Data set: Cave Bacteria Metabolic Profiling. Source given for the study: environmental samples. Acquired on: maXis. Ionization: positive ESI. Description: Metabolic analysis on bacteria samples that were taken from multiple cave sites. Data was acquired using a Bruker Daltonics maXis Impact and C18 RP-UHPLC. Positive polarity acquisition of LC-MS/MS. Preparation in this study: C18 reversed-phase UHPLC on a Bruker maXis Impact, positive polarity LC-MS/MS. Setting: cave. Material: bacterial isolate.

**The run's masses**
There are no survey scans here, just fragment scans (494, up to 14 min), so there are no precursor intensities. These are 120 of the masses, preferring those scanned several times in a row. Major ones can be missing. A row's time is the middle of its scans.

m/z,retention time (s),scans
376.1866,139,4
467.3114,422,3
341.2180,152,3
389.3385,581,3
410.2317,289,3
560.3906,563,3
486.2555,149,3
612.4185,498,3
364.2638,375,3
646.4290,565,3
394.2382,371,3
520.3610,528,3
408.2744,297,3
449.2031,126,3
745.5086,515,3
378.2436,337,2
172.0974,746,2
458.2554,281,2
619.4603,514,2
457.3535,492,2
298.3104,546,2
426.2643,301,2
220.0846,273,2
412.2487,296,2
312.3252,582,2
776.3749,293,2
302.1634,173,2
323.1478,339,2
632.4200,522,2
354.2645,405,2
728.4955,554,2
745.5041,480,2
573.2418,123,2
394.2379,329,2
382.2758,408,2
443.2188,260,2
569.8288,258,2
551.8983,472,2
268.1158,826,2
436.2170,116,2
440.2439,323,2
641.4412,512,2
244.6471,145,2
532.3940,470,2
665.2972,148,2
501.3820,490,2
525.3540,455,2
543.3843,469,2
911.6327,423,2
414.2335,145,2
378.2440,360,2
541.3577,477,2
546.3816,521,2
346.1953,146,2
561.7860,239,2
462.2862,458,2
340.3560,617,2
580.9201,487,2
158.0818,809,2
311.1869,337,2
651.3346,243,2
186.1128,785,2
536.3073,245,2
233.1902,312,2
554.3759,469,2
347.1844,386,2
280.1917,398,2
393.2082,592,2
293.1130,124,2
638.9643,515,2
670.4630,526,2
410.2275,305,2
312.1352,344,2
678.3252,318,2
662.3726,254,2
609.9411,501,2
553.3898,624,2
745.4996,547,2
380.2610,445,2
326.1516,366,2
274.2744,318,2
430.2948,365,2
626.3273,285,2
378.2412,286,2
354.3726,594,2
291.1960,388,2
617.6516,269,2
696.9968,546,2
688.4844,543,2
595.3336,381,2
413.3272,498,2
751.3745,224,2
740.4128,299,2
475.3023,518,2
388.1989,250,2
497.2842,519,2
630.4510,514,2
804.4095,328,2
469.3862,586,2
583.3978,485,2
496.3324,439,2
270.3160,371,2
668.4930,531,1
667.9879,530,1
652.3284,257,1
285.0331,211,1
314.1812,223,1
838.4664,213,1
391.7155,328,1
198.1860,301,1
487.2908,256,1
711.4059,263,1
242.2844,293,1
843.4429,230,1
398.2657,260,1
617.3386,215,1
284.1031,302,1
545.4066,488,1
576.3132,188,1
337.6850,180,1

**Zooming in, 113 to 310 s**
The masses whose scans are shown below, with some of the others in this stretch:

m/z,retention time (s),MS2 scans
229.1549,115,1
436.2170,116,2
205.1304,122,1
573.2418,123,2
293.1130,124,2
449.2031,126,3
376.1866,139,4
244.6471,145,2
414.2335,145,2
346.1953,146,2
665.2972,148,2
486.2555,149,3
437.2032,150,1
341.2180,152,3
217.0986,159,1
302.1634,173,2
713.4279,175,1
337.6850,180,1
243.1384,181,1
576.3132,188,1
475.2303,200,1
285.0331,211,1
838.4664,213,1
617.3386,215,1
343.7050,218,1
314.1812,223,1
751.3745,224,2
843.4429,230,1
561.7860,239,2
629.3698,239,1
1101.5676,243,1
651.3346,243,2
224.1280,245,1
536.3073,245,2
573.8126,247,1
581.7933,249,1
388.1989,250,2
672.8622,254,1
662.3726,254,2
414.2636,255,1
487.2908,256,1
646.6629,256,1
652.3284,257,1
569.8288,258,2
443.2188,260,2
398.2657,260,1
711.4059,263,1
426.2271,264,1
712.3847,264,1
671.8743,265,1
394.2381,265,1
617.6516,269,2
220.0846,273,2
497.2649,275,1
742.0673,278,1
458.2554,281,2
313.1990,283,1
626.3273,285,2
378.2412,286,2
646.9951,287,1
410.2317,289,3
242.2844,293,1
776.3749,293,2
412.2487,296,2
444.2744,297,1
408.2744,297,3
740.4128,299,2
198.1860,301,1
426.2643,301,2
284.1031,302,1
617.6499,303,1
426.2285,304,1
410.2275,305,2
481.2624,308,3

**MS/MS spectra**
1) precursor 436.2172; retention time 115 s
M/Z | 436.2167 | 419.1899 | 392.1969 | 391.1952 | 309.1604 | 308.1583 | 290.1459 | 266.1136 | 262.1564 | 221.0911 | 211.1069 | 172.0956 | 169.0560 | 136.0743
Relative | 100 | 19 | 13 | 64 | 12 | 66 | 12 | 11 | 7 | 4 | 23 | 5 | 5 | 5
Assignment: Ion C18H31N5NaO6+, likely [M+Na]+ of C18H31N5O6; structure open. Likely class: Polypeptides.
Assigned peaks:
  436.2167: precursor
  419.1899: C18H28N4NaO6+ (NH3 lost)
  391.1952: C17H28N4NaO5+ (CH3NO lost)
Candidates for C18H31N5O6 [M+Na]+, with the chance of each:
  CC(C)CC(N)C(=O)NCC(=O)N1CCCC1C(=O)NC(CCC(N)=O)C(=O)O (in silico) 7%
  CCC(C)C(N)C(=O)NCC(=O)N1CCCC1C(=O)NC(CCC(N)=O)C(=O)O (in silico) 3%
  not listed 90%

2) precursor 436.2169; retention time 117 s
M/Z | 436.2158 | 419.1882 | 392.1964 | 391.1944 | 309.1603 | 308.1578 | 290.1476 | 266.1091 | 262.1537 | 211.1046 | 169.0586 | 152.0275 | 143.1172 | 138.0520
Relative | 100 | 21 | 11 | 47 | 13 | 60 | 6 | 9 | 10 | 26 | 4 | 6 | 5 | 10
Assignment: Ion C18H31N5NaO6+, likely [M+Na]+ of C18H31N5O6; structure open.
Assigned peaks:
  436.2158: precursor
  419.1882: C18H28N4NaO6+ (NH3 lost)
  391.1944: C17H28N4NaO5+ (CH3NO lost)
  143.1172: C7H15N2O+
Candidates for C18H31N5O6 [M+Na]+, with the chance of each:
  CC(C)CC(N)C(=O)NCC(=O)N1CCCC1C(=O)NC(CCC(N)=O)C(=O)O (in silico) 7%
  CCC(C)C(N)C(=O)NCC(=O)N1CCCC1C(=O)NC(CCC(N)=O)C(=O)O (in silico) 3%
  not listed 90%

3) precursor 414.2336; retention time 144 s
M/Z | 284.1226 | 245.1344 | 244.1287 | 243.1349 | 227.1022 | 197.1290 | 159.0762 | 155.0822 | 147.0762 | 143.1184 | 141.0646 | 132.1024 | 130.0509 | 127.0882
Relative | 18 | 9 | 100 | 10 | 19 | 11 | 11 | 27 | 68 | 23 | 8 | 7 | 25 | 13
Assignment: Ion C18H32N5O6+, likely [M+H]+ of C18H31N5O6; structure open. Likely class: Polypeptides.
Assigned peaks:
  284.1226: C12H18N3O5+
  244.1287: C10H18N3O4+
  243.1349: C11H19N2O4+
  227.1022: C10H15N2O4+
  197.1290: C10H17N2O2+
  159.0762: C6H11N2O3+
  155.0822: C7H11N2O2+
  147.0762: C5H11N2O3+
  143.1184: C7H15N2O+
  132.1024: C6H14NO2+
  130.0509: C5H8NO3+
  127.0882: C6H11N2O+
Candidates for C18H31N5O6 [M+H]+, with the chance of each:
  CCC(C)C(NC(=O)CN)C(=O)N1CCCC1C(=O)NC(CCC(N)=O)C(=O)O (in silico) 11%
  CC(C)CC(NC(=O)CN)C(=O)N1CCCC1C(=O)NC(CCC(N)=O)C(=O)O (in silico) 5%
  not listed 84%

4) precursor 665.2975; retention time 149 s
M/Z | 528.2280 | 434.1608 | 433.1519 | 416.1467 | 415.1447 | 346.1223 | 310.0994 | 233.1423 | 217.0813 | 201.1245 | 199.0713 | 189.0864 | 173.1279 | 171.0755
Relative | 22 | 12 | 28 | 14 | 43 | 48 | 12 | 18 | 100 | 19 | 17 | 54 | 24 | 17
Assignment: Ion C26H45N6O14+, likely [M+H]+ of C26H44N6O14; structure open. Likely class: Polypeptides.
Assigned peaks:
  434.1608: C13H28N3O13+
  233.1423: C12H17N4O+
  201.1245: C9H17N2O3+
  173.1279: C8H17N2O2+
  171.0755: C7H11N2O3+

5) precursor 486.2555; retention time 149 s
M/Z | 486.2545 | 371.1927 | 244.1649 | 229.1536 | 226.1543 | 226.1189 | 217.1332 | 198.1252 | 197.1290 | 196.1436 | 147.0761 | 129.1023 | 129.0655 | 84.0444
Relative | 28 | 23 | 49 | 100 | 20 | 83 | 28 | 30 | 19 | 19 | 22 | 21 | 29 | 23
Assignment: Ion C21H36N5O8+, likely [M+H]+ of C21H35N5O8; structure open.
Assigned peaks:
  486.2545: precursor
  371.1927: C16H27N4O6+
  244.1649: C11H22N3O3+
  229.1536: C11H21N2O3+
  226.1543: C11H20N3O2+
  226.1189: C10H16N3O3+
  217.1332: C13H17N2O+
  197.1290: C10H17N2O2+
  196.1436: C10H18N3O+
  147.0761: C5H11N2O3+
  129.1023: C6H13N2O+
  129.0655: C5H9N2O2+
  84.0444: C4H6NO+

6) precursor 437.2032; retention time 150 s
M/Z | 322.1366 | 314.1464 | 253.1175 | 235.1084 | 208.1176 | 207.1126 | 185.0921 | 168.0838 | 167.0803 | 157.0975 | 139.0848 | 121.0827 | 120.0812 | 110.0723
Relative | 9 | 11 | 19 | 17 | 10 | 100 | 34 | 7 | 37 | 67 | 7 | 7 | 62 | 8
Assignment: Ion C20H29N4O7+, likely [M+H]+ of C20H28N4O7; structure open. Likely class: Polypeptides.
Assigned peaks:
  322.1366: C15H20N3O5+
  253.1175: C12H17N2O4+
  235.1084: C12H15N2O3+
  207.1126: C11H15N2O2+
  185.0921: C8H13N2O3+
  167.0803: C8H11N2O2+
  157.0975: C7H13N2O2+
  139.0848: C7H11N2O+
  120.0812: C8H10N+
  110.0723: C5H8N3+
Candidates for C20H28N4O7 [M+H]+, with the chance of each:
  O=C(O)C(CO)NC(=O)C(Cc1ccccc1)NC(=O)C(CO)NC(=O)C1CCCN1 (in silico) 19%
  not listed 81%

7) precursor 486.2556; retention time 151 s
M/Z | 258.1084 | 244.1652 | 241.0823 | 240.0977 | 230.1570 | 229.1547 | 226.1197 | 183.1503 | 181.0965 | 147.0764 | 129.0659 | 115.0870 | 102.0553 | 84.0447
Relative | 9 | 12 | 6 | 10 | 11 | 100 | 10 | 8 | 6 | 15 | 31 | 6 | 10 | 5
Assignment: Ion formula C21H36N5O8+; adduct and structure open.
Assigned peaks:
  258.1084: C10H16N3O5+
  244.1652: C11H22N3O3+
  241.0823: C10H13N2O5+
  240.0977: C10H14N3O4+
  229.1547: C11H21N2O3+
  226.1197: C10H16N3O3+
  183.1503: C10H19N2O+
  181.0965: C9H13N2O2+
  147.0764: C5H11N2O3+
  129.0659: C5H9N2O2+
  115.0870: C5H11N2O+
  102.0553: C4H8NO2+
  84.0447: C4H6NO+

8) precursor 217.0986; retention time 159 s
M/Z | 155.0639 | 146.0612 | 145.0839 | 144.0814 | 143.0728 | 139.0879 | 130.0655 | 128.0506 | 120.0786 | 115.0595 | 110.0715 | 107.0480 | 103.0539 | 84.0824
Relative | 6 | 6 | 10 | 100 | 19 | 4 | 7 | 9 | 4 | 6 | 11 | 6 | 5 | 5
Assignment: Ion C12H13N2O2+, likely [M+H]+ of C12H12N2O2; structure open.
Assigned peaks:
  146.0612: C9H8NO+ (C3H5NO lost)
  144.0814: C10H10N+ (C2H3NO2 lost)
  130.0655: C9H8N+ (C3H5NO2 lost)
  128.0506: C9H6N+ (C3H7NO2 lost)
  107.0480: C7H7O+
  103.0539: C8H7+

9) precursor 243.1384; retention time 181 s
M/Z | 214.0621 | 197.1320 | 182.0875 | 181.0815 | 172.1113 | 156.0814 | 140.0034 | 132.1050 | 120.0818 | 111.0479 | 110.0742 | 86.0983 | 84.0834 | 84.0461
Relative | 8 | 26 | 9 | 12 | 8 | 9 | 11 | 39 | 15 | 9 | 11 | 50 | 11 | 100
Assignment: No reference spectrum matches. No formula scored well. Mass differences fit CH2O2 to 197.1320. Fragments with one fitting formula: 86.0983 C5H12N+, 84.0461 C4H6NO+.

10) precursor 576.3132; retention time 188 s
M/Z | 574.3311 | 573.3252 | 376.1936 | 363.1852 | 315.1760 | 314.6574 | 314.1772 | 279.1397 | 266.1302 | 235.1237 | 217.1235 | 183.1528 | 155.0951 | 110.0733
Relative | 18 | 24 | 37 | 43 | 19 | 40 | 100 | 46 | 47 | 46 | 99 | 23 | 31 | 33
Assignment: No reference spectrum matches. No formula scored well.

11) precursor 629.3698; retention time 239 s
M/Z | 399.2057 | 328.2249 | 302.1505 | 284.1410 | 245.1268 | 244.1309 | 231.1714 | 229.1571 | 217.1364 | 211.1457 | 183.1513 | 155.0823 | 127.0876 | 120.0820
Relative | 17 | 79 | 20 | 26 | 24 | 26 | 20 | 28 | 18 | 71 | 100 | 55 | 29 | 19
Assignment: Ion C32H49N6O7+, likely [M+H]+ of C32H48N6O7; structure open. Likely class: Polypeptides.
Assigned peaks:
  399.2057: C21H27N4O4+
  302.1505: C16H20N3O3+
  231.1714: C11H23N2O3+
  211.1457: C11H19N2O2+
  183.1513: C10H19N2O+
  155.0823: C7H11N2O2+
  127.0876: C6H11N2O+
  120.0820: C8H10N+
Candidates for C32H48N6O7 [M+H]+, with the chance of each:
  CCC(C)C(NC(=O)C1CCCN1C(=O)C(Cc1ccccc1)NC(=O)C1CCCN1C(=O)CN)C(=O)NC(C(=O)O)C(C)C 44%
  CC(C)CC(NC(=O)C1CCCN1C(=O)C(Cc1ccccc1)NC(=O)C1CCCN1C(=O)CN)C(=O)NC(C(=O)O)C(C)C (in silico) 7%
  not listed 49%

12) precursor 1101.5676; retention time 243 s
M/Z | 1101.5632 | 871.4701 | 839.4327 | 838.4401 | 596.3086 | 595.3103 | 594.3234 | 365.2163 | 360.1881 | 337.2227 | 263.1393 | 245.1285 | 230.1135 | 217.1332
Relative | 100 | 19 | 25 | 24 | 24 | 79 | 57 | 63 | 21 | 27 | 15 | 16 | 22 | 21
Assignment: Best ion formula, uncertain: C55H78N11O13+. What was isolated is the M+1 isotope of that ion.

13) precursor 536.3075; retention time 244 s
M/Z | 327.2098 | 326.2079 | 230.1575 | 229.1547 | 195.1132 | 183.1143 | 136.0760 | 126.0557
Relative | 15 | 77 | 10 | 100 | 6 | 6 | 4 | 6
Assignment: Ion C26H42N5O7+, likely [M+H]+ of C26H41N5O7; structure open. Likely class: Polypeptides.
Assigned peaks:
  229.1547: C11H21N2O3+
  195.1132: C10H15N2O2+
  183.1143: C9H15N2O2+
  126.0557: C6H8NO2+
Candidates for C26H41N5O7 [M+H]+, with the chance of each:
  CCC(C)C(NC(=O)C1CCCN1C(=O)C1CCCN1C(=O)C(NC(=O)C1CCC(=O)N1)C(C)C)C(=O)O (in silico) 10%
  CC(C)CC(NC(=O)C1CCCN1C(=O)C1CCCN1C(=O)C(NC(=O)C1CCC(=O)N1)C(C)C)C(=O)O (in silico) 6%
  not listed 84%

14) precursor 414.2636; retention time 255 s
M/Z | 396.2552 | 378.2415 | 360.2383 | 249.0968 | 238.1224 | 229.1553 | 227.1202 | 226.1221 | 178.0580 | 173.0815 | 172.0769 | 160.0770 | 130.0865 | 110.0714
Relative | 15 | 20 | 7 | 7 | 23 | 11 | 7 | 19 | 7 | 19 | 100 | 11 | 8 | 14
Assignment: Best ion formula, uncertain: C25H36NO4+.
Assigned peaks:
  396.2552: C25H34NO3+ (H2O lost)
  378.2415: C25H32NO2+ (2 H2O lost)
  238.1224: C16H16NO+
  226.1221: C15H16NO+
  172.0769: C11H10NO+
  160.0770: C10H10NO+
  130.0865: C6H12NO2+

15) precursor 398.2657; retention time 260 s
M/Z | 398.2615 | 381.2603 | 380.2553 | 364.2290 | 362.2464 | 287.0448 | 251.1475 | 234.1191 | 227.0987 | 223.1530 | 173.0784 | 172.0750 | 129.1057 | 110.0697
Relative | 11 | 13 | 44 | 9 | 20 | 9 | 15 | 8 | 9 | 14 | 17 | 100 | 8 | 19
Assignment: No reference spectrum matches. Candidate ion formulas, none certain: C20H36N3O5+, score 0.48. Mass differences fit H2O to 380.2553, 2 H2O to 362.2464.

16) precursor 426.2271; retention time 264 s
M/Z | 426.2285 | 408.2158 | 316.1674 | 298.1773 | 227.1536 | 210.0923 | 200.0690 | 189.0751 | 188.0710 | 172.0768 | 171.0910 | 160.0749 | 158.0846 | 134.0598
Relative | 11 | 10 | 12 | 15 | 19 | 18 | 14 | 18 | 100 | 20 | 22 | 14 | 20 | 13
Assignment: Best ion formula, uncertain: C25H32NO5+.
Assigned peaks:
  426.2285: precursor
  408.2158: C25H30NO4+ (H2O lost)
  210.0923: C14H12NO+
  200.0690: C12H10NO2+
  188.0710: C11H10NO2+
  172.0768: C11H10NO+
  160.0749: C10H10NO+
  134.0598: C8H8NO+

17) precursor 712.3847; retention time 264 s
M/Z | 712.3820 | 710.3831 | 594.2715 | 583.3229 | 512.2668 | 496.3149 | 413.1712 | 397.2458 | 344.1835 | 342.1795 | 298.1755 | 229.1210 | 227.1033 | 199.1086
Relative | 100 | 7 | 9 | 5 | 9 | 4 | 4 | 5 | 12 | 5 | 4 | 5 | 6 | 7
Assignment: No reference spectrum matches. No formula scored well.

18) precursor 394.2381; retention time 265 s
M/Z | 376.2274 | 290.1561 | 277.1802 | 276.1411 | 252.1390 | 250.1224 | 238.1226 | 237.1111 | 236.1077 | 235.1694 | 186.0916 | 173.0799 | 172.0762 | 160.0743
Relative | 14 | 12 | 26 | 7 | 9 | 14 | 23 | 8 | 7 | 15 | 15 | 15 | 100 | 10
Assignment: Best ion formula, uncertain: C25H32NO3+.
Assigned peaks:
  376.2274: C25H30NO2+ (H2O lost)
  290.1561: C20H20NO+
  277.1802: C17H25O3+
  276.1411: C19H18NO+
  252.1390: C17H18NO+
  250.1224: C17H16NO+
  238.1226: C16H16NO+
  236.1077: C16H14NO+
  235.1694: C15H23O2+
  186.0916: C12H12NO+
  172.0762: C11H10NO+
  160.0743: C10H10NO+

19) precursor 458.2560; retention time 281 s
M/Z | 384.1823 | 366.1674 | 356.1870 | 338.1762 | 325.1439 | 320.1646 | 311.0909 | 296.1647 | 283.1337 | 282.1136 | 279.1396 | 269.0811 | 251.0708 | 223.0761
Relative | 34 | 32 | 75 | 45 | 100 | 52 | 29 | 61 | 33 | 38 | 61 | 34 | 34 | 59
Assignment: Ion C26H36NO6+, likely [M+H]+ of C26H35NO6; structure open.
Assigned peaks:
  384.1823: C22H26NO5+ (C4H10O lost)
  356.1870: C21H26NO4+
  338.1762: C21H24NO3+
  325.1439: C20H21O4+
  296.1647: C19H22NO2+
  283.1337: C18H19O3+
  282.1136: C17H16NO3+
  279.1396: C19H19O2+
  269.0811: C16H13O4+
  251.0708: C16H11O3+
  223.0761: C15H11O2+

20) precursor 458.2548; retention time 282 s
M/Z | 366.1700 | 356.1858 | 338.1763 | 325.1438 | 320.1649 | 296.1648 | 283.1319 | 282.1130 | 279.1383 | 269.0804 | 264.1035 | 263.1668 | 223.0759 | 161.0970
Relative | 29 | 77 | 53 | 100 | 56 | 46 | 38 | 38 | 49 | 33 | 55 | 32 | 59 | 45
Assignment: Ion C26H36NO6+, likely [M+H]+ of C26H35NO6; structure open.
Assigned peaks:
  356.1858: C21H26NO4+
  338.1763: C21H24NO3+
  325.1438: C20H21O4+
  296.1648: C19H22NO2+
  283.1319: C18H19O3+
  282.1130: C17H16NO3+
  279.1383: C19H19O2+
  269.0804: C16H13O4+
  223.0759: C15H11O2+
  161.0970: C11H13O+

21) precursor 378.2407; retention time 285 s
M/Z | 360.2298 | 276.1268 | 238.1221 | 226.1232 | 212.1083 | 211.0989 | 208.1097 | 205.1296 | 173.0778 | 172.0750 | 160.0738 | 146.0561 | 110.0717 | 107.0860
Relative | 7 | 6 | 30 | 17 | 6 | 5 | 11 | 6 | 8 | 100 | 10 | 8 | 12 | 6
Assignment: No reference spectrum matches. Candidate ion formulas, none certain: C17H36N3O4S+, score 0.34.

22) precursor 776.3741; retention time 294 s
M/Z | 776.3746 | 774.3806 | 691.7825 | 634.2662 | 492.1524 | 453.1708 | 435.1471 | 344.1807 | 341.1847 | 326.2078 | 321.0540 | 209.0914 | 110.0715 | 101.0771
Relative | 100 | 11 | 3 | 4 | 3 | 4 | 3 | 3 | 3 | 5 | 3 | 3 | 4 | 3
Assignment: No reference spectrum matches. No formula scored well.

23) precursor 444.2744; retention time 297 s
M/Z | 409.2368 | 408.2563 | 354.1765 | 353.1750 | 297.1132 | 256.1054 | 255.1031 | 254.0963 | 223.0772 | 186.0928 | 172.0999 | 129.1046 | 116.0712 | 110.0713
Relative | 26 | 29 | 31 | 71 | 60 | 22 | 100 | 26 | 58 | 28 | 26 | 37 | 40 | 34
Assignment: Best ion formula, uncertain: C26H38NO5+. This ion alone may not settle the call.
Assigned peaks:
  409.2368: C26H33O4+ (H2O + NH3 lost)
  408.2563: C26H34NO3+ (2 H2O lost)
  255.1031: C16H15O3+
  223.0772: C15H11O2+
  186.0928: C12H12NO+
  116.0712: C5H10NO2+

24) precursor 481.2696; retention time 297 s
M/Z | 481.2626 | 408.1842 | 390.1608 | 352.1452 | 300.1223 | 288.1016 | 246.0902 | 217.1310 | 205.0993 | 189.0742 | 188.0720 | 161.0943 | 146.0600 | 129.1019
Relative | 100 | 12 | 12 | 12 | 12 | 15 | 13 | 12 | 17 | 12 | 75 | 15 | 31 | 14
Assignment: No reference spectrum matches. Candidate ion formulas, none certain: C28H37N2O5+, score 0.11.

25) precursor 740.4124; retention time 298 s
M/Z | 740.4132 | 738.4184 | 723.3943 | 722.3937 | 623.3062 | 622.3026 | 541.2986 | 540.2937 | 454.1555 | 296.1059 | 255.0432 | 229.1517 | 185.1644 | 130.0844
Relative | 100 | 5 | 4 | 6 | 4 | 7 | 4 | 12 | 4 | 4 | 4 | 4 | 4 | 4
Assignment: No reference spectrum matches. No formula scored well.

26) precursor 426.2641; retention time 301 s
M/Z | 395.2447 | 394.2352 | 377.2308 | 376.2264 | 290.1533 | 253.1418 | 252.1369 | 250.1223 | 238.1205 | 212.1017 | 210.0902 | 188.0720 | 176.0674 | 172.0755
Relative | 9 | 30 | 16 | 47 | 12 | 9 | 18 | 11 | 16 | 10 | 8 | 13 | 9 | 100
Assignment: Ion C26H36NO4+, likely [M+H]+ of C26H35NO4; structure open.
Assigned peaks:
  394.2352: C25H32NO3+ (CH4O lost)
  376.2264: C25H30NO2+
  253.1418: C14H21O4+
  252.1369: C17H18NO+
  250.1223: C17H16NO+
  210.0902: C14H12NO+
  188.0720: C11H10NO2+
  172.0755: C11H10NO+
Candidates for C26H35NO4 [M+H]+, with the chance of each:
  Diprenorphine, COC12CCC3(CC1C(C)(C)O)C1Cc4ccc(O)c5c4C3(CCN1CC1CC1)C2O5 49%
  CCCC(C)(O)C1CC23C=CC1(OC)C1(C)Oc4c(O)ccc5c4C21CCN(C)C3C5 5%
  not listed 46%

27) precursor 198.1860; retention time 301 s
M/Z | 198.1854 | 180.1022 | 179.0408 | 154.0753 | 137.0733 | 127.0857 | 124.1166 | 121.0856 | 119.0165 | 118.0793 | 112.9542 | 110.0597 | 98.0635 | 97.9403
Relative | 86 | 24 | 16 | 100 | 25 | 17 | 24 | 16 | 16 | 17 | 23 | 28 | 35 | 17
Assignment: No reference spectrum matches. No formula scored well.

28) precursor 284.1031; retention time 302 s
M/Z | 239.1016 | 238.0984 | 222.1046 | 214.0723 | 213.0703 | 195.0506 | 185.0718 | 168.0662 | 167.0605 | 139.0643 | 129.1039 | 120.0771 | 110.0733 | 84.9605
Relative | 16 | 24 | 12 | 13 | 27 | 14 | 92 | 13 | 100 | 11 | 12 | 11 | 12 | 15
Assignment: Ion C15H14N3O3+, likely [M+H]+ of C15H13N3O3; structure open.
Assigned peaks:
  238.0984: C14H12N3O+ (CH2O2 lost)
  222.1046: C14H12N3+ (CH2O3 lost)
  185.0718: C11H9N2O+ (C4H5NO2 lost)
  167.0605: C11H7N2+
Candidates, with the chance of each:
  2-(9H-pyrido[3,4-b]indole-3-carbonylamino)propanoic acid, CC(NC(=O)c1cc2c(cn1)[nH]c1ccccc12)C(=O)O as [M+H]+ 14%
  4-oxo-4-(9H-pyrido[3,4-b]indol-1-yl)but-2-enoic acid, O=C(O)C=CC(=O)c1nccc2c1[nH]c1ccccc12 as [M+NH4]+ 4%
  not listed 82%

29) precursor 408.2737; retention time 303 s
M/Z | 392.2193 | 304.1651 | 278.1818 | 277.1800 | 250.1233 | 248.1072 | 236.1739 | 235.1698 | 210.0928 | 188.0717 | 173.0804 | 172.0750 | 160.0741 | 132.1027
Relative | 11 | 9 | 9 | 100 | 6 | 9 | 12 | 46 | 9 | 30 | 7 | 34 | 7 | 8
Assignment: Best ion formula, uncertain: C23H38NO5+.
Assigned peaks:
  277.1800: C17H25O3+
  235.1698: C15H23O2+
  210.0928: C14H12NO+
  188.0717: C11H10NO2+
  172.0750: C11H10NO+
  160.0741: C10H10NO+

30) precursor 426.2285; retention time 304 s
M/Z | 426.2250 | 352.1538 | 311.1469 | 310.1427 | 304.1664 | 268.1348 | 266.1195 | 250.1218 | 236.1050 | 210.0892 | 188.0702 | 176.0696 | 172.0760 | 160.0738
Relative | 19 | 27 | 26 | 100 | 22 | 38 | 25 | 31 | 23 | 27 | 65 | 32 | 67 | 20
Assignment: Ion C25H32NO5+, likely [M+H]+ of C25H31NO5; structure open.
Assigned peaks:
  426.2250: precursor
  352.1538: C21H22NO4+ (C4H10O lost)
  310.1427: C19H20NO3+
  268.1348: C17H18NO2+
  266.1195: C17H16NO2+
  250.1218: C17H16NO+
  188.0702: C11H10NO2+
  176.0696: C10H10NO2+
  172.0760: C11H10NO+

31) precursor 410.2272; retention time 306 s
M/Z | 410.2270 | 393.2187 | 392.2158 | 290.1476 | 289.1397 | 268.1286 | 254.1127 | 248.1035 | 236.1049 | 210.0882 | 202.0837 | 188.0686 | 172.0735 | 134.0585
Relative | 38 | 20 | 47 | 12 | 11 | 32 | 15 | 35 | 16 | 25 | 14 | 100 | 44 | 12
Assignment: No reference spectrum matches. Candidate ion formulas, none certain: C20H32N3O6+, score 0.45. Mass differences fit H2O to 392.2158.

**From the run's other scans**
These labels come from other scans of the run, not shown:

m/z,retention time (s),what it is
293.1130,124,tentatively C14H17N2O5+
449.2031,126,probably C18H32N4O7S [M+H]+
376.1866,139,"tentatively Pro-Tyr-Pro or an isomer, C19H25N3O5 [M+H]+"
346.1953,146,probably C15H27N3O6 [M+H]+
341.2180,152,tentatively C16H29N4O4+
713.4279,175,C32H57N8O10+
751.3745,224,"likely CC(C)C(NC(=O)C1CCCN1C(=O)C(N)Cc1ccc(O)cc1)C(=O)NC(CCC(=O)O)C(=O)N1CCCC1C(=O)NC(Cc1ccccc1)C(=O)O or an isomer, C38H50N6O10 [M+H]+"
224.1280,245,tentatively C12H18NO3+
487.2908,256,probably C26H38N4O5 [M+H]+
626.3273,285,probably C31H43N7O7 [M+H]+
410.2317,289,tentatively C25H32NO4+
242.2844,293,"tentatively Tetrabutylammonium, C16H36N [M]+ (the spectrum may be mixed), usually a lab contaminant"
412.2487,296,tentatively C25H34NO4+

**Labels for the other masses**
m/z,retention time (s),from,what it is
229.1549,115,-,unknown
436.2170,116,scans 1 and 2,probably C18H31N5O6 [M+Na]+
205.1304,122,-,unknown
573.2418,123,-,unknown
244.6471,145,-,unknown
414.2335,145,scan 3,probably C18H31N5O6 [M+H]+
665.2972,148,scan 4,probably C26H44N6O14 [M+H]+
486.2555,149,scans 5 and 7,probably C21H35N5O8 [M+H]+
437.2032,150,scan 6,probably C20H28N4O7 [M+H]+
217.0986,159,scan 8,probably C12H12N2O2 [M+H]+
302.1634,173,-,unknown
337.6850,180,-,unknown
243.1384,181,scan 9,unknown
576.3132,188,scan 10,unknown
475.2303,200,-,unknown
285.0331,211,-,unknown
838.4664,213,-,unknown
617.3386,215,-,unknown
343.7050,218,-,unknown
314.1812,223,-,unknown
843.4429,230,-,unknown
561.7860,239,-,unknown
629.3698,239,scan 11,probably C32H48N6O7 [M+H]+
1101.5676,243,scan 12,perhaps an isotope peak of C55H78N11O13+
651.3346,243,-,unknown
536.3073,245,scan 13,probably C26H41N5O7 [M+H]+
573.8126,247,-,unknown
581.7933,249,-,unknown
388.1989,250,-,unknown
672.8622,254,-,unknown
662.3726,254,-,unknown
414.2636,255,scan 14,tentatively C25H36NO4+
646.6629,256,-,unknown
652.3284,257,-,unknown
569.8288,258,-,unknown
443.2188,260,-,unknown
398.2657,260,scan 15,unknown
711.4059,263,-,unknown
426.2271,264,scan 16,tentatively C25H32NO5+
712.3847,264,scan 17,unknown
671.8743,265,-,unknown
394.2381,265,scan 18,tentatively C25H32NO3+
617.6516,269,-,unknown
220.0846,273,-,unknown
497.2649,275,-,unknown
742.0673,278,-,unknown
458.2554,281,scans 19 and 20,probably C26H35NO6 [M+H]+
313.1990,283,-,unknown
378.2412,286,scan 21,unknown
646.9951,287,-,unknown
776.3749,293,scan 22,unknown
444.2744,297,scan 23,tentatively C26H38NO5+
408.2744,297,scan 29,tentatively C23H38NO5+
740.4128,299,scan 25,unknown
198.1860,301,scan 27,unknown
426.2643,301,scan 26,probably C26H35NO4 [M+H]+
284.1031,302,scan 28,probably C15H13N3O3 [M+H]+
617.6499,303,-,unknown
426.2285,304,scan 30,probably C25H31NO5 [M+H]+
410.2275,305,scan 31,unknown
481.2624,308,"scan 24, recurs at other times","unknown (perhaps background, or a peak's tail)"